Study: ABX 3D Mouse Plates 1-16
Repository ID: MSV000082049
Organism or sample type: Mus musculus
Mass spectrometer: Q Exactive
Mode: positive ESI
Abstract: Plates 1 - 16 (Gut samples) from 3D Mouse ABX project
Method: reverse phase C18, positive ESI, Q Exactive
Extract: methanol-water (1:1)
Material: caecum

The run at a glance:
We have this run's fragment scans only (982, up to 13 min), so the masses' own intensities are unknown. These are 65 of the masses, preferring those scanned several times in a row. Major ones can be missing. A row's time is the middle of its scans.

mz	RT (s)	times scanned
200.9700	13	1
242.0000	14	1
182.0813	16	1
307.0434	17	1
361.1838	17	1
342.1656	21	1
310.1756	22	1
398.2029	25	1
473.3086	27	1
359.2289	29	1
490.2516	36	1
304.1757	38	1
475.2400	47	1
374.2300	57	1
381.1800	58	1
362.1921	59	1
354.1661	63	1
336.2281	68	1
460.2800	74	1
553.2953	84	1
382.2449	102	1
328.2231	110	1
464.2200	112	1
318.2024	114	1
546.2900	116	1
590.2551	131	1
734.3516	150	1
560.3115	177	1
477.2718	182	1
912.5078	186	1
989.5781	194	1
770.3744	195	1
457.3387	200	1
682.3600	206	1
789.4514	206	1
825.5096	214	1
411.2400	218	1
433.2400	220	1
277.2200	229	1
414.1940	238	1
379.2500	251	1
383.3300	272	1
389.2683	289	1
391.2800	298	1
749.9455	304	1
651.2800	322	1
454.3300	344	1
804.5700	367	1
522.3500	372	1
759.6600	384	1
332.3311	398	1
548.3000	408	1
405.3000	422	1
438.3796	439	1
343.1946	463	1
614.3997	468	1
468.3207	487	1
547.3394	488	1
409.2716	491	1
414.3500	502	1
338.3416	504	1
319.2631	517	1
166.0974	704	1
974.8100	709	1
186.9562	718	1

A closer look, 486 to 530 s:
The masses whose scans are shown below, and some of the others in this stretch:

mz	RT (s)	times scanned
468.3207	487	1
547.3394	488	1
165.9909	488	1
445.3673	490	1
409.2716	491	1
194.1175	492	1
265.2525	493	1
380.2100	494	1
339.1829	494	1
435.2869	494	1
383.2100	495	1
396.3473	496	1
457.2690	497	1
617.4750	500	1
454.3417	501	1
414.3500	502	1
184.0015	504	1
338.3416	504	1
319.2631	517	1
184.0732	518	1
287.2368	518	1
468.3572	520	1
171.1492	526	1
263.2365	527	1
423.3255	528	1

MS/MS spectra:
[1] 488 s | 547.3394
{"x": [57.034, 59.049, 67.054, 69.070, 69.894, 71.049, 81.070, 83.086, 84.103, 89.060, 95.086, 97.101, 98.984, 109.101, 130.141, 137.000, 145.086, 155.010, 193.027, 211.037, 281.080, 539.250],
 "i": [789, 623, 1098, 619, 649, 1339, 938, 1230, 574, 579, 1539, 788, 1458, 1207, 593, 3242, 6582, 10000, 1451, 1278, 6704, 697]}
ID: Ion C28H52O8P+, likely [M+H]+ of C28H51O8P; structure open. Likely class: Glycerophospholipids.
Peaks: 281.080 = C10H18O7P+; 211.037 = C6H12O6P+; 193.027 = C6H10O5P+; 155.010 = C3H8O5P+; 145.086 = C7H13O3+; 137.000 = C3H6O4P+; 109.101 = C8H13+; 98.984 = H4O4P+; 97.101 = C7H13+; 95.086 = C7H11+; 83.086 = C6H11+; 81.070 = C6H9+; 71.049 = C4H7O+; 69.070 = C5H9+; 67.054 = C5H7+; 59.049 = C3H7O+; 57.034 = C3H5O+

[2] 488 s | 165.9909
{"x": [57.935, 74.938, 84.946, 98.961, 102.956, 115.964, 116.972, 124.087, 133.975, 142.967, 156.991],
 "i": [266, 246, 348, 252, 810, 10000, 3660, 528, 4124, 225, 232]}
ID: Likely inorganic or metal-containing ion.

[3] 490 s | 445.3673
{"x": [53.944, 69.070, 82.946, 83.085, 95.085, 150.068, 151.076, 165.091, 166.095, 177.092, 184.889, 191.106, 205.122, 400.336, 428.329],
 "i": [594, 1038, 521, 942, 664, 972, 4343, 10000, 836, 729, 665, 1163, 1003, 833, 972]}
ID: Ion C29H49O3+, likely [M+H]+ of C29H48O3; structure open. Likely class: Prenol lipids.
Peaks: 205.122 = C13H17O2+; 191.106 = C12H15O2+; 165.091 = C10H13O2+; 151.076 = C9H11O2+; 95.085 = C7H11+; 83.085 = C6H11+; 69.070 = C5H9+
Ranked candidates for C29H48O3 [M+H]+: Cc1c(C)c2c(c(C)c1O)CC(=O)C(C)(CCCC(C)CCCC(C)CCCC(C)C)O2: 10%; Cc1c(C)c2c(c(C=O)c1O)CCC(C)(CCCC(C)CCCC(C)CCCC(C)C)O2: 7%; Cc1c(C)c2c(c(C)c1O)CCC(C)(CCCC(C)CCCC(C)CCCC(C)C=O)O2 (in silico): 3%; not listed: 80%

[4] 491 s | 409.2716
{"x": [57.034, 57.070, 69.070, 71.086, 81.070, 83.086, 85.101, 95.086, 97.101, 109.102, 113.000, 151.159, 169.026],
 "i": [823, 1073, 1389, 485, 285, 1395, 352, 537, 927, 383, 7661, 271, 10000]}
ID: Ion C20H42O6P+, likely [M+H]+ of C20H41O6P; structure open.
Peaks: 169.026 = C4H10O5P+; 113.000 = CH6O4P+; 97.101 = C7H13+; 95.086 = C7H11+; 83.086 = C6H11+; 71.086 = C5H11+; 69.070 = C5H9+; 57.070 = C4H9+; 57.034 = C3H5O+
Ranked candidates for C20H41O6P [M+H]+: CCCCCCCCCCCCCCCC1OCC(COP(=O)(O)OC)O1 (in silico): 19%; not listed: 81%

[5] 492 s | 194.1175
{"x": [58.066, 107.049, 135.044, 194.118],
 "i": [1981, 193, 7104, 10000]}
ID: [M]+ of C11H16NO2; best candidate, uncertain: (4-carboxyphenyl)methyl-trimethylazanium, C[N+](C)(C)Cc1ccc(C(=O)O)cc1.
Peaks: 194.118 = C11H16NO2+ precursor; 135.044 = C8H7O2+; 58.066 = C3H8N+
Ranked candidates for C11H16NO2 [M]+: (4-carboxyphenyl)methyl-trimethylazanium, C[N+](C)(C)Cc1ccc(C(=O)O)cc1: 58%; (3-carboxyphenyl)methyl-trimethylazanium, C[N+](C)(C)Cc1cccc(C(=O)O)c1: 6%; not listed: 36%

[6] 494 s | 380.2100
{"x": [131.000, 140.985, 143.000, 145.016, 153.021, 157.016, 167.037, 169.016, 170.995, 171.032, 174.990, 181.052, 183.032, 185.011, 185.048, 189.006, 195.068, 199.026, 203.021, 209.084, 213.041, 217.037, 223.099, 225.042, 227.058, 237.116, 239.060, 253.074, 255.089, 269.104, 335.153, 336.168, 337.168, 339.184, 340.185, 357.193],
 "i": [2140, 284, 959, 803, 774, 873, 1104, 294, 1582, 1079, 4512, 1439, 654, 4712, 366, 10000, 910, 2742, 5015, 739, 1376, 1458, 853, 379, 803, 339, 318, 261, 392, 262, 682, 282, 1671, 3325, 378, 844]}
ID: Likely metal adduct ion.

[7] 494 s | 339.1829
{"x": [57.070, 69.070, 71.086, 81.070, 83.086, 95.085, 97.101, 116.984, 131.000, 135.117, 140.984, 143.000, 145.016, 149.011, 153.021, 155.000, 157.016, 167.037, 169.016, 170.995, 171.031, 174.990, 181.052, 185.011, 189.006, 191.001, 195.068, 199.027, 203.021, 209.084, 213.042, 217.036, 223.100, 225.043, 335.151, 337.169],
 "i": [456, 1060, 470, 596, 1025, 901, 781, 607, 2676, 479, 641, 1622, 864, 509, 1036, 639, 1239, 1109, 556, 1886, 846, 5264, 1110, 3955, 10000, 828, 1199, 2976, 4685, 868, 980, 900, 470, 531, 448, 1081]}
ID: Probably not a sample metabolite as such: nickel adduct ion, NiC18H33O2+.

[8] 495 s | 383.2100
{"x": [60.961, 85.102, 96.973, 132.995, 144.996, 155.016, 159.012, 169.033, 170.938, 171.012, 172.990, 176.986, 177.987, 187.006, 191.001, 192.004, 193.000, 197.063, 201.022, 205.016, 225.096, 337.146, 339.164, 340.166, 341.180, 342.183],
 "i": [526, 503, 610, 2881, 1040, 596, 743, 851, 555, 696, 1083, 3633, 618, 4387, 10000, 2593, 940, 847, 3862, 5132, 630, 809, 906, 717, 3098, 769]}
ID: Fragments with one fitting formula: 85.102 C6H13+. Candidate ion formulas, none certain: C17H35O7S+, score 0.34.

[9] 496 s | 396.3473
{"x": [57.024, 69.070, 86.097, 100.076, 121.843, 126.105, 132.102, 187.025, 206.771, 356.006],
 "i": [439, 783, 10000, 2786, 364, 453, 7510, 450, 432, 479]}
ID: Tentatively the lipid FA 18:1 amide of leucine (C24H45NO3, [M+H]+).
Peaks: 132.102 = C6H14NO2+; 100.076 = C5H10NO+; 86.097 = C5H12N+; 69.070 = C5H9+

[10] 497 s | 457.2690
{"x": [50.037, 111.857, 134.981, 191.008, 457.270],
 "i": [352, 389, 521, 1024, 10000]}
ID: Best ion formula, uncertain: C22H43NaO6P+.
Peaks: 457.270 = C22H43NaO6P+ precursor; 191.008 = C4H9NaO5P+; 134.981 = CH5NaO4P+
Ranked candidates for C22H43O6P [M+Na]+: (4-octadecanoyloxy-3-oxobutyl)phosphonic acid, CCCCCCCCCCCCCCCCCC(=O)OCC(=O)CCP(=O)(O)O: 19%; not listed: 81%

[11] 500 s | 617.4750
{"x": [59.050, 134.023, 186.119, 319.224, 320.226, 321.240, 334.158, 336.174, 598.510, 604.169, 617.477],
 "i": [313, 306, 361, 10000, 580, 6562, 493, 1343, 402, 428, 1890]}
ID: Ion C36H66NaO6+, likely [M+Na]+ of C36H66O6; structure open.
Peaks: 617.477 = C36H66NaO6+ precursor; 321.240 = C18H34NaO3+; 319.224 = C18H32NaO3+

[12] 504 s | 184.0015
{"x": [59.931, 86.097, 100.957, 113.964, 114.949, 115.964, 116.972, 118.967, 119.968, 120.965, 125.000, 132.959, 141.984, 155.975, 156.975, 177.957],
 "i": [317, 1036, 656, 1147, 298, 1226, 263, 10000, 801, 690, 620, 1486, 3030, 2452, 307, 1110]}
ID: Likely inorganic or metal-containing ion.

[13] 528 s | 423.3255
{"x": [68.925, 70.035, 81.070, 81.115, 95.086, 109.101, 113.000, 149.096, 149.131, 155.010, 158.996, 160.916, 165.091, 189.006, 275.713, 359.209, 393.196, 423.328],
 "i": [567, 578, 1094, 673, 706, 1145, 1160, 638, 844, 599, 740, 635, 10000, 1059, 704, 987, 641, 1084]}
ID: Ion C29H43O2+, likely [M+H]+ of C29H42O2; structure open. Likely class: Prenol lipids.
Peaks: 423.328 = C29H43O2+ precursor; 165.091 = C10H13O2+; 149.096 = C10H13O+; 109.101 = C8H13+; 95.086 = C7H11+; 81.070 = C6H9+
Ranked candidates: CC(C)=CCCC(C)=CC=CC(C)=CCCC1(C)CCc2c(C)c(O)c(C)c(C)c2O1 as [M+H]+: 30%; Vatiquinone, CC(C)=CCCC(C)=CCCC(C)=CCCC(C)(O)CCC1=C(C)C(=O)C(C)=C(C)C1=O as [M+H-H2O]+: 17%; not listed: 53%

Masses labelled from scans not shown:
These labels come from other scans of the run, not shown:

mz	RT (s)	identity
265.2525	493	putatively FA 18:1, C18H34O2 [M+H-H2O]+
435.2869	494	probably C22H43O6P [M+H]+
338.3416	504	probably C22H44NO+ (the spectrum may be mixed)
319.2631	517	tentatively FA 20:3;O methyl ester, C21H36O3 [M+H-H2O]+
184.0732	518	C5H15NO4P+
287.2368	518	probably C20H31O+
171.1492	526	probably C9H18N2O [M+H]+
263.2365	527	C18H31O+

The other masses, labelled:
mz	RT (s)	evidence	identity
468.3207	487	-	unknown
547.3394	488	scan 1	probably C28H51O8P [M+H]+
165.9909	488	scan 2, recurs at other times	probably an inorganic or metal-containing ion (perhaps background, or a peak's tail)
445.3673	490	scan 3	probably C29H48O3 [M+H]+
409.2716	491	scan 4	probably C20H41O6P [M+H]+
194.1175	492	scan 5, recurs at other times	tentatively (4-carboxyphenyl)methyl-trimethylazanium, C11H16NO2 [M]+, usually a lab contaminant (perhaps background, or a peak's tail)
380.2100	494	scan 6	probably a metal adduct ion
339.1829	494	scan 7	probably a nickel adduct ion
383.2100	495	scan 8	unknown
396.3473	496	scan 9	tentatively FA 18:1 amide of leucine, C24H45NO3 [M+H]+
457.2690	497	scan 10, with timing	probably [M+Na]+ of the molecule that gives 435.2869 (C22H43O6P)
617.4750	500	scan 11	probably C36H66O6 [M+Na]+
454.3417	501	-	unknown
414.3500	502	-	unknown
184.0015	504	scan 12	probably an inorganic or metal-containing ion
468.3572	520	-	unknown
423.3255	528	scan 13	probably C29H42O2 [M+H]+

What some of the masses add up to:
- At 494 s, 2 masses probably come from one molecule, C22H43O6P: 435.2869 [M+H]+ and 457.2690 [M+Na]+.